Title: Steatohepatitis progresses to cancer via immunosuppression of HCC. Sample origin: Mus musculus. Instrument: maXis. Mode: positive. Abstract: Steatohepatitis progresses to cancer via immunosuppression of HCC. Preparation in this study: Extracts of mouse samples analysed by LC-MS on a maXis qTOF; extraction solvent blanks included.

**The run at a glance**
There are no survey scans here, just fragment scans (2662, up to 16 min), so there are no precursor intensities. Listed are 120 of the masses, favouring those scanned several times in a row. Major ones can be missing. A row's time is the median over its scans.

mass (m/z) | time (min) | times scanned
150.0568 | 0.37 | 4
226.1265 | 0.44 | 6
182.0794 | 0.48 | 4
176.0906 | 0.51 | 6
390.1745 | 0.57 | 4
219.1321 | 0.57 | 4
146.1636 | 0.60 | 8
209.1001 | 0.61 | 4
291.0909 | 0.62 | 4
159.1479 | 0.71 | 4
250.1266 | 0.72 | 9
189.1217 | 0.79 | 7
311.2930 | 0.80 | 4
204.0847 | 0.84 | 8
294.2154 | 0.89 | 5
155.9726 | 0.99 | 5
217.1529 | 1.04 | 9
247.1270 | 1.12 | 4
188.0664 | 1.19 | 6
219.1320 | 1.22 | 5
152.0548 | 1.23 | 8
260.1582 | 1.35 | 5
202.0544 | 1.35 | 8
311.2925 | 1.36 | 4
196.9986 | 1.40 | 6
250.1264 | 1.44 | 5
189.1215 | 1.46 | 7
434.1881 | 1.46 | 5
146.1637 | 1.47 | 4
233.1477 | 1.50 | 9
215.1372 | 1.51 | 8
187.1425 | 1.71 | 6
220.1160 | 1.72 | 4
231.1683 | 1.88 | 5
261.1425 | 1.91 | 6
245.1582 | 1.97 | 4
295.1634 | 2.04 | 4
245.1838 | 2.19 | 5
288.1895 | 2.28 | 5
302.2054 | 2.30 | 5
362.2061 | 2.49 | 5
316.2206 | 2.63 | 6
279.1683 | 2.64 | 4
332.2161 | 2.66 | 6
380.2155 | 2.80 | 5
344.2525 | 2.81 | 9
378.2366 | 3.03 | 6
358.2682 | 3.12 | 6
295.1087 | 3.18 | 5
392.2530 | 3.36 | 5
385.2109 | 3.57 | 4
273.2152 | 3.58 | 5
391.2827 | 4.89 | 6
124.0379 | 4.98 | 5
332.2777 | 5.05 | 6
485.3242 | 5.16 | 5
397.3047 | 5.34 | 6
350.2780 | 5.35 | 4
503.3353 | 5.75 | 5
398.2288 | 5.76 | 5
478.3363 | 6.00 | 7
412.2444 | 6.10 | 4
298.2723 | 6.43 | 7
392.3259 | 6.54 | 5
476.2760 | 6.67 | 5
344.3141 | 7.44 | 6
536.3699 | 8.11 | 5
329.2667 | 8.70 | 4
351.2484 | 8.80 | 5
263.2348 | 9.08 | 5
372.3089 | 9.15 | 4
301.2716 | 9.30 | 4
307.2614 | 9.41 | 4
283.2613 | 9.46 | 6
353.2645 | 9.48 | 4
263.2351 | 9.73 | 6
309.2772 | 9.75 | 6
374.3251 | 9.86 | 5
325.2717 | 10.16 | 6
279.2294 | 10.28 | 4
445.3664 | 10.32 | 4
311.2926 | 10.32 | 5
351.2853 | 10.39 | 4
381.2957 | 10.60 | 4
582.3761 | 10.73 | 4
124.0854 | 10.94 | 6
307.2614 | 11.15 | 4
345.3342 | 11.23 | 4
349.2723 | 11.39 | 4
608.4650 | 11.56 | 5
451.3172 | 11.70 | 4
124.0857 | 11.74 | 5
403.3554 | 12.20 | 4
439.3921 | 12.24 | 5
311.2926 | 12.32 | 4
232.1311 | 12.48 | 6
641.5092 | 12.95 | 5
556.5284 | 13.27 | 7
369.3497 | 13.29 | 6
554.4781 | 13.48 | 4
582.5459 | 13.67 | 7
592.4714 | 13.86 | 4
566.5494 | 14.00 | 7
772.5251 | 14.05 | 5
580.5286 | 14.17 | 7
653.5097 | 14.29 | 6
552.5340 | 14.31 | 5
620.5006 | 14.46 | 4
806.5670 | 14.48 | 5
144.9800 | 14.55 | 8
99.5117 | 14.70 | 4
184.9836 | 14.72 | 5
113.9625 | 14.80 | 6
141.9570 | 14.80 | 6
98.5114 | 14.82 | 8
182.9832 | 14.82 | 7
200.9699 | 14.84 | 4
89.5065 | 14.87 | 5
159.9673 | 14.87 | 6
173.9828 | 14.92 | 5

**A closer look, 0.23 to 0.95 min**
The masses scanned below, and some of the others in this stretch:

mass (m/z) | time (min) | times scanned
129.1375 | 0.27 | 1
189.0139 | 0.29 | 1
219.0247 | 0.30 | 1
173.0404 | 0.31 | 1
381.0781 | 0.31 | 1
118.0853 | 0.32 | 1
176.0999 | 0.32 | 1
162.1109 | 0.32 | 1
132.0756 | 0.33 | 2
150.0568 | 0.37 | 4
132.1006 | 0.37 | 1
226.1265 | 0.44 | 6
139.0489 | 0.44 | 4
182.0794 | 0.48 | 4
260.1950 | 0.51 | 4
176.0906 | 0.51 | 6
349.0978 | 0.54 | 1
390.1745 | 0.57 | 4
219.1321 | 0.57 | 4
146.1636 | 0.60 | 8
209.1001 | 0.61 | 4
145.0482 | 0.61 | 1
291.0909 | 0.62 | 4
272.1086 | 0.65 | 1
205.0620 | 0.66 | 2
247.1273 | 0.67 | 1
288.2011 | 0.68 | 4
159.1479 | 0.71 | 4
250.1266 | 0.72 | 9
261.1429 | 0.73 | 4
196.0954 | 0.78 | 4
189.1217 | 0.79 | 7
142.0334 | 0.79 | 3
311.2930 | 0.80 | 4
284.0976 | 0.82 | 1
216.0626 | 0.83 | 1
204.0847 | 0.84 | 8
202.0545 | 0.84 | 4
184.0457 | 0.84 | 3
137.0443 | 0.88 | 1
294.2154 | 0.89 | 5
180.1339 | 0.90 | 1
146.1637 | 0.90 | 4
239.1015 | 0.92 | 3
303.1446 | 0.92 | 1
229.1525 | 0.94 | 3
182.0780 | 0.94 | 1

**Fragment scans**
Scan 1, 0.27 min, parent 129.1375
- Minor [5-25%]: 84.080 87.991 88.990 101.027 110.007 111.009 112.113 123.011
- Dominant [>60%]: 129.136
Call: C7H17N2+; most likely C7H16N2 as [M+H]+. No structure assigned.

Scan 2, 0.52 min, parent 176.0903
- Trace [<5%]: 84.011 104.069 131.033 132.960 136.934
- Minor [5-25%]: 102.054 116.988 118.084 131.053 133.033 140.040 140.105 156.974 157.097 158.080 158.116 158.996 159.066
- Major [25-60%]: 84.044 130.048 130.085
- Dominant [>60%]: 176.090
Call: C7H14NO4+; most likely C7H13NO4 as [M+H]+. No structure assigned. (p = 0.97). Class: Carboxylic acids and derivatives.
Chance of each structure for C7H13NO4 [M+H]+: Poly(gamma-ethyl L-glutamate), CCOC(=O)CCC(N)C(=O)O 0.48 | dimethyl 2-aminopentanedioate, COC(=O)CCC(N)C(=O)OC 0.05 | not listed 0.47
Annotated peaks: 84.044 = C4H6NO+ (C3H8O3 lost) | 102.054 = C4H8NO2+ (C3H6O2 lost) | 104.069 = C4H10NO2+ (C3H4O2 lost) | 118.084 = C5H12NO2+ (C2H2O2 lost) | 130.048 = C5H8NO3+ (C2H6O lost) | 130.085 = C6H12NO2+ (CH2O2 lost) | 131.033 = C5H7O4+ (C2H7N lost) | 158.080 = C7H12NO3+ (H2O lost) | 176.090 = precursor

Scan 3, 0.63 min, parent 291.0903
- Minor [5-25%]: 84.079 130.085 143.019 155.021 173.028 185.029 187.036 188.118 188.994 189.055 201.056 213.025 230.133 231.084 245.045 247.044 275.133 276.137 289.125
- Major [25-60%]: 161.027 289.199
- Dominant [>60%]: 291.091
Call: By mass alone: 84.079 C5H10N+.

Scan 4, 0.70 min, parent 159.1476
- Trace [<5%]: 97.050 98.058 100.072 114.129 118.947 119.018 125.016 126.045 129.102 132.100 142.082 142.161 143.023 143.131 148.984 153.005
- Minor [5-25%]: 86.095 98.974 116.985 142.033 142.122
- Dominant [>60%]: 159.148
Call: Tentative composition C8H19N2O+.

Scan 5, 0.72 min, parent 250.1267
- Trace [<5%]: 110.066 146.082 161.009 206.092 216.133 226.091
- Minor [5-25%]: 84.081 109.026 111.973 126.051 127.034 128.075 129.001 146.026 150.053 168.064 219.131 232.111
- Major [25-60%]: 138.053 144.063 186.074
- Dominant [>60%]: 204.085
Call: Tentatively CCOC1OC(CO)C(O)C(O)C1NC(C)=O (C10H19NO6, [M+H]+). (p = 0.57). Class: Organooxygen compounds.
Chance of each structure for C10H19NO6 [M+H]+: CCOC1OC(CO)C(O)C(O)C1NC(C)=O 0.57 | not listed 0.43
Annotated peaks: 84.081 = C5H10N+ (C5H10O6 lost) | 109.026 = C6H5O2+ | 138.053 = C7H8NO2+ | 144.063 = C6H10NO3+ (C4H10O3 lost) | 150.053 = C8H8NO2+ | 168.064 = C8H10NO3+ | 186.074 = C8H12NO4+ | 204.085 = C8H14NO5+ (C2H6O lost)

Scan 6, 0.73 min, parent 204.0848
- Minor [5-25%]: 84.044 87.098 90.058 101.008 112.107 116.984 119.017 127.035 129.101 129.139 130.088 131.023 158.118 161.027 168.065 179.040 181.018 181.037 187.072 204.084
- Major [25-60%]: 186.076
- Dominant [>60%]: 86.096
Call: The ion is C8H14NO5+. A better scan would help confirm this.

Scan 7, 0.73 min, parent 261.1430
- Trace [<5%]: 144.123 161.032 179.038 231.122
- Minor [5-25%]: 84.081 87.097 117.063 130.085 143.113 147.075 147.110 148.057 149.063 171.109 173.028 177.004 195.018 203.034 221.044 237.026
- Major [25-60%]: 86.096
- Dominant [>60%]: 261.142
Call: Tentative composition C11H21N2O5+.

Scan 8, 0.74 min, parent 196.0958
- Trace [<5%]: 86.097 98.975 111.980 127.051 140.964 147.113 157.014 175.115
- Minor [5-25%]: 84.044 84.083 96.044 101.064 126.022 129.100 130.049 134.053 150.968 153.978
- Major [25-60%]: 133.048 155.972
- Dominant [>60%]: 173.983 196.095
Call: Tentative composition C10H14NO3+. A better scan would help confirm this. Some main peaks are unassigned, so the spectrum may be mixed.

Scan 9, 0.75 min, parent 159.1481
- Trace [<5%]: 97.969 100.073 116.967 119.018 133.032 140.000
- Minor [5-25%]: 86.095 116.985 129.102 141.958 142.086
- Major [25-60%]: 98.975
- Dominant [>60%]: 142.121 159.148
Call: C8H19N2O+; most likely C8H18N2O as [M+H]+. No structure assigned. (p = 0.82).
Annotated peaks: 86.095 = C5H12N+ (C3H7NO lost) | 100.073 = C5H10NO+ (C3H9N lost) | 129.102 = C6H13N2O+ (C2H6 lost) | 142.121 = C8H16NO+ (NH3 lost) | 159.148 = precursor

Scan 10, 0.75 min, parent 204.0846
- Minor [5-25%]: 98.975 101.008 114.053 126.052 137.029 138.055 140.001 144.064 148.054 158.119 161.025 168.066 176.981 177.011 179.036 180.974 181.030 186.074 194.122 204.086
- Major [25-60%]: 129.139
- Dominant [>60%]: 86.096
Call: The ion is C8H14NO5+. A better scan would help confirm this. (p = 0.97).
Annotated peaks: 86.096 = C5H12N+ (C3H2O5 lost) | 114.053 = C5H8NO2+ (C3H6O3 lost) | 138.055 = C7H8NO2+ | 144.064 = C6H10NO3+ (C2H4O2 lost) | 168.066 = C8H10NO3+ (2 H2O lost) | 186.074 = C8H12NO4+ (H2O lost) | 204.086 = precursor

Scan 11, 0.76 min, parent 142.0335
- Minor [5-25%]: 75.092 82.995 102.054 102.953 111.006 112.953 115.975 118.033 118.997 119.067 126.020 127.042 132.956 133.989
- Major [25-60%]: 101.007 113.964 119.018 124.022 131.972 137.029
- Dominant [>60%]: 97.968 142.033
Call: Mass differences fit H2O to 124.022.

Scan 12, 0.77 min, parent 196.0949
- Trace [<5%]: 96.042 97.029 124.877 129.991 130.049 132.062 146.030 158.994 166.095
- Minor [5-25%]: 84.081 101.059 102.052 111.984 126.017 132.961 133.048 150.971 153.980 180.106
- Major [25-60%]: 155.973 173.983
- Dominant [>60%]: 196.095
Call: The ion is C10H14NO3+. A better scan would help confirm this.

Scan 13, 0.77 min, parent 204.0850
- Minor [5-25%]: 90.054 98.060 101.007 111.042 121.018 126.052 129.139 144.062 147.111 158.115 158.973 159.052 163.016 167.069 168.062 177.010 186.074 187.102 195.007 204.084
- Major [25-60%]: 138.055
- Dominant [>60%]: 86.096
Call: The ion is C8H14NO5+. A better scan would help confirm this. (p = 0.97).
Annotated peaks: 86.096 = C5H12N+ (C3H2O5 lost) | 90.054 = C3H8NO2+ (C5H6O3 lost) | 98.060 = C5H8NO+ (C3H6O4 lost) | 111.042 = C6H7O2+ (C2H7NO3 lost) | 138.055 = C7H8NO2+ | 186.074 = C8H12NO4+ (H2O lost) | 204.084 = precursor

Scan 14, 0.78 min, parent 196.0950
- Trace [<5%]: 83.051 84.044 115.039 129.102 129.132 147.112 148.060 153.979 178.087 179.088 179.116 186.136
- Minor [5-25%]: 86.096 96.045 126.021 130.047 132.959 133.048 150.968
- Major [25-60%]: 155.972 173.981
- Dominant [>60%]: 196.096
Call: The ion is C10H14NO3+. A better scan would help confirm this.

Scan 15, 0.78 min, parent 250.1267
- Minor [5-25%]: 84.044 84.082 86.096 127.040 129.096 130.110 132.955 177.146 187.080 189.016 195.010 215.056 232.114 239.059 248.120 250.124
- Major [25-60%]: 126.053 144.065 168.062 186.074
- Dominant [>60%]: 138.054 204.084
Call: Tentatively CCOC1OC(CO)C(O)C(O)C1NC(C)=O (C10H19NO6, [M+H]+). (p = 0.56). Class: Organooxygen compounds.
Chance of each structure for C10H19NO6 [M+H]+: CCOC1OC(CO)C(O)C(O)C1NC(C)=O 0.56 | not listed 0.44
Annotated peaks: 84.044 = C4H6NO+ (C6H14O5 lost) | 84.082 = C5H10N+ (C5H10O6 lost) | 86.096 = C5H12N+ (C5H8O6 lost) | 126.053 = C6H8NO2+ | 138.054 = C7H8NO2+ | 144.065 = C6H10NO3+ (C4H10O3 lost) | 168.062 = C8H10NO3+ | 186.074 = C8H12NO4+ | 204.084 = C8H14NO5+ (C2H6O lost) | 232.114 = C10H18NO5+ (H2O lost) | 250.124 = precursor

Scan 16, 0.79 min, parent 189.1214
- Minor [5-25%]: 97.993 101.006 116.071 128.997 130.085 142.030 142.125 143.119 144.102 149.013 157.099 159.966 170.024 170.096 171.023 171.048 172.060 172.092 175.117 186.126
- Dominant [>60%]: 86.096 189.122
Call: C8H17N2O3+; most likely C8H16N2O3 as [M+H]+. No structure assigned. (p = 0.82). Class: Carboxylic acids and derivatives.
Annotated peaks: 86.096 = C5H12N+ (C3H5NO3 lost) | 116.071 = C5H10NO2+ (C3H7NO lost) | 130.085 = C6H12NO2+ (C2H5NO lost) | 144.102 = C7H14NO2+ (CH3NO lost) | 189.122 = precursor

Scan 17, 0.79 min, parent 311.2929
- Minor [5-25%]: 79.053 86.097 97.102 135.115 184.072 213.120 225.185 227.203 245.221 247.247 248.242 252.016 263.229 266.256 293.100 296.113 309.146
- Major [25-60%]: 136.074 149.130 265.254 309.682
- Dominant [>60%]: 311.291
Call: By mass alone: 97.102 C7H13+, 86.097 C5H12N+.

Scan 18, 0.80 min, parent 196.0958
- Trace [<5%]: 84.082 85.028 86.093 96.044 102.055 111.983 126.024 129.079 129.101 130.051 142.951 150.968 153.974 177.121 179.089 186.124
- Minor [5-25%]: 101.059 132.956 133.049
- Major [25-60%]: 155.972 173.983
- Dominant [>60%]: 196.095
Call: The ion is C10H14NO3+. A better scan would help confirm this. Some main peaks are unassigned, so the spectrum may be mixed.

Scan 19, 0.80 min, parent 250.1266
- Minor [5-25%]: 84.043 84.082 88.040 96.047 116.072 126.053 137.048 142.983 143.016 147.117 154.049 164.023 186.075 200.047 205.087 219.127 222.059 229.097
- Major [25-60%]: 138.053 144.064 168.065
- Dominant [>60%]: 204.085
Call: Tentatively CCOC1OC(CO)C(O)C(O)C1NC(C)=O (C10H19NO6, [M+H]+). (p = 0.56). Class: Organooxygen compounds.
Chance of each structure for C10H19NO6 [M+H]+: CCOC1OC(CO)C(O)C(O)C1NC(C)=O 0.56 | not listed 0.44
Annotated peaks: 84.043 = C4H6NO+ (C6H14O5 lost) | 84.082 = C5H10N+ (C5H10O6 lost) | 88.040 = C3H6NO2+ (C7H14O4 lost) | 126.053 = C6H8NO2+ | 138.053 = C7H8NO2+ | 144.064 = C6H10NO3+ (C4H10O3 lost) | 154.049 = C7H8NO3+ | 168.065 = C8H10NO3+ | 186.075 = C8H12NO4+ | 204.085 = C8H14NO5+ (C2H6O lost)

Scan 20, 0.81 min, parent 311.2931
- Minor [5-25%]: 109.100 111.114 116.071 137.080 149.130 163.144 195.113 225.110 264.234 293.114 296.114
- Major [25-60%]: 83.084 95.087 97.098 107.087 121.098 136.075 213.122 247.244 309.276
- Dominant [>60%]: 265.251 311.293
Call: Probably FA 18:1 ethyl ester, C20H38O2, as [M+H]+.

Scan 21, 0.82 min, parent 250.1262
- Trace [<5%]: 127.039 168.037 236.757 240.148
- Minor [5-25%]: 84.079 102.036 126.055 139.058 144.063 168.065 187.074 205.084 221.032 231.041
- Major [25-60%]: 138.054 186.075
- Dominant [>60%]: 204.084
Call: Tentatively CCOC1OC(CO)C(O)C(O)C1NC(C)=O (C10H19NO6, [M+H]+). (p = 0.58). Class: Organooxygen compounds.
Chance of each structure for C10H19NO6 [M+H]+: CCOC1OC(CO)C(O)C(O)C1NC(C)=O 0.58 | not listed 0.42
Annotated peaks: 84.079 = C5H10N+ (C5H10O6 lost) | 126.055 = C6H8NO2+ | 127.039 = C6H7O3+ | 138.054 = C7H8NO2+ | 144.063 = C6H10NO3+ (C4H10O3 lost) | 168.065 = C8H10NO3+ | 186.075 = C8H12NO4+ | 204.084 = C8H14NO5+ (C2H6O lost)

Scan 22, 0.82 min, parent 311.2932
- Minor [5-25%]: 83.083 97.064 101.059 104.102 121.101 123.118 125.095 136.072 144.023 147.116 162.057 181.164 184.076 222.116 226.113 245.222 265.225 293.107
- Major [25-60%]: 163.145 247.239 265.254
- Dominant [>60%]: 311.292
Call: Tentative composition C20H39O2+.

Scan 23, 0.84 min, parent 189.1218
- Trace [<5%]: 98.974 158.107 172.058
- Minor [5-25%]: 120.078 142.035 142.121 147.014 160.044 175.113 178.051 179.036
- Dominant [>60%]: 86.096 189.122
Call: C8H17N2O3+; most likely C8H16N2O3 as [M+H]+. No structure assigned. (p = 0.83). Class: Carboxylic acids and derivatives.
Annotated peaks: 86.096 = C5H12N+ (C3H5NO3 lost) | 189.122 = precursor

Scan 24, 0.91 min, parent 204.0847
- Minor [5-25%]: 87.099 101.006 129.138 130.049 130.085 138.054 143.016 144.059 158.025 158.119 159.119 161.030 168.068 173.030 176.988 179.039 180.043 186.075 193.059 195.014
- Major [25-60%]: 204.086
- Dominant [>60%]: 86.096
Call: Tentative composition C8H14NO5+. (p = 0.59).
Annotated peaks: 86.096 = C5H12N+ (C3H2O5 lost) | 130.049 = C5H8NO3+ (C3H6O2 lost) | 130.085 = C6H12NO2+ (C2H2O3 lost) | 138.054 = C7H8NO2+ | 186.075 = C8H12NO4+ (H2O lost) | 204.086 = precursor

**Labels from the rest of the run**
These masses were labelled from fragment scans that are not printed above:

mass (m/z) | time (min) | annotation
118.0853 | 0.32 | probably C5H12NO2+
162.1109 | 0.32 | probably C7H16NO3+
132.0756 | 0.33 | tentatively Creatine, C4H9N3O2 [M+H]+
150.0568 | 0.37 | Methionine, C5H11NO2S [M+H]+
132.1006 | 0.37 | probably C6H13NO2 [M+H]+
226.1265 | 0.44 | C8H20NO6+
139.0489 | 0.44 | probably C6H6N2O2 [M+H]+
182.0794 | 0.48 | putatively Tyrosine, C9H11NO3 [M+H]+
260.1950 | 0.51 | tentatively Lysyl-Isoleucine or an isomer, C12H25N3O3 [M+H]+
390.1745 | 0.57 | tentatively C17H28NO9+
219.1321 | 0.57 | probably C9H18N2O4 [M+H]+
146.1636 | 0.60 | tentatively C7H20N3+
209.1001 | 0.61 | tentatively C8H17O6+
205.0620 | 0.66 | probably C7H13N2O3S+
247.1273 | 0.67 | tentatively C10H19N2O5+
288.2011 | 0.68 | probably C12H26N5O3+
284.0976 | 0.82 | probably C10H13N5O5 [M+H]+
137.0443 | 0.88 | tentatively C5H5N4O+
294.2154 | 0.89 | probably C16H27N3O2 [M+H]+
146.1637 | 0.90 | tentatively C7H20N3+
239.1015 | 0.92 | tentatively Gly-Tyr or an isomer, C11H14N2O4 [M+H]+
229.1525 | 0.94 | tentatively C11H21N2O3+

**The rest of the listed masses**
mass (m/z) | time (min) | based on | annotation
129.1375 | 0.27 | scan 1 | probably C7H16N2 [M+H]+
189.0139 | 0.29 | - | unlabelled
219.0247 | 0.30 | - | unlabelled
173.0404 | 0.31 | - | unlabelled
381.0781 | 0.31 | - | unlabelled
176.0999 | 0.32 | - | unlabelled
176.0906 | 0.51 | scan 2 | probably C7H13NO4 [M+H]+
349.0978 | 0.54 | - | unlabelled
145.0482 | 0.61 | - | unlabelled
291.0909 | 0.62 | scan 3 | unlabelled
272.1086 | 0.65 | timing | probably [M+Na]+ of the molecule that gives 250.1266 (tentatively CCOC1OC(CO)C(O)C(O)C1NC(C)=O)
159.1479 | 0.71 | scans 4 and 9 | probably C8H18N2O [M+H]+
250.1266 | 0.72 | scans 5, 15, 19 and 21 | tentatively CCOC1OC(CO)C(O)C(O)C1NC(C)=O, C10H19NO6 [M+H]+
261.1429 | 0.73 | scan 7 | tentatively C11H21N2O5+
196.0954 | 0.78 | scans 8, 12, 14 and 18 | tentatively C10H14NO3+ (the spectrum may be mixed)
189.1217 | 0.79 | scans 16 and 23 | probably C8H16N2O3 [M+H]+
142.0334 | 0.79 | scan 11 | unlabelled
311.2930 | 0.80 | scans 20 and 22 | likely FA 18:1 ethyl ester, C20H38O2 [M+H]+
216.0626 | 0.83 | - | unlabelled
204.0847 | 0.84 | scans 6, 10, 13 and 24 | probably C8H14NO5+
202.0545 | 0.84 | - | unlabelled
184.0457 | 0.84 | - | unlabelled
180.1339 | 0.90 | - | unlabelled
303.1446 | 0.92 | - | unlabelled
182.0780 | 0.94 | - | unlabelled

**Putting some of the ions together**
- At 0.72 min, 2 masses probably come from one molecule, tentatively CCOC1OC(CO)C(O)C(O)C1NC(C)=O (C10H19NO6): 250.1266 [M+H]+ and 272.1086 [M+Na]+.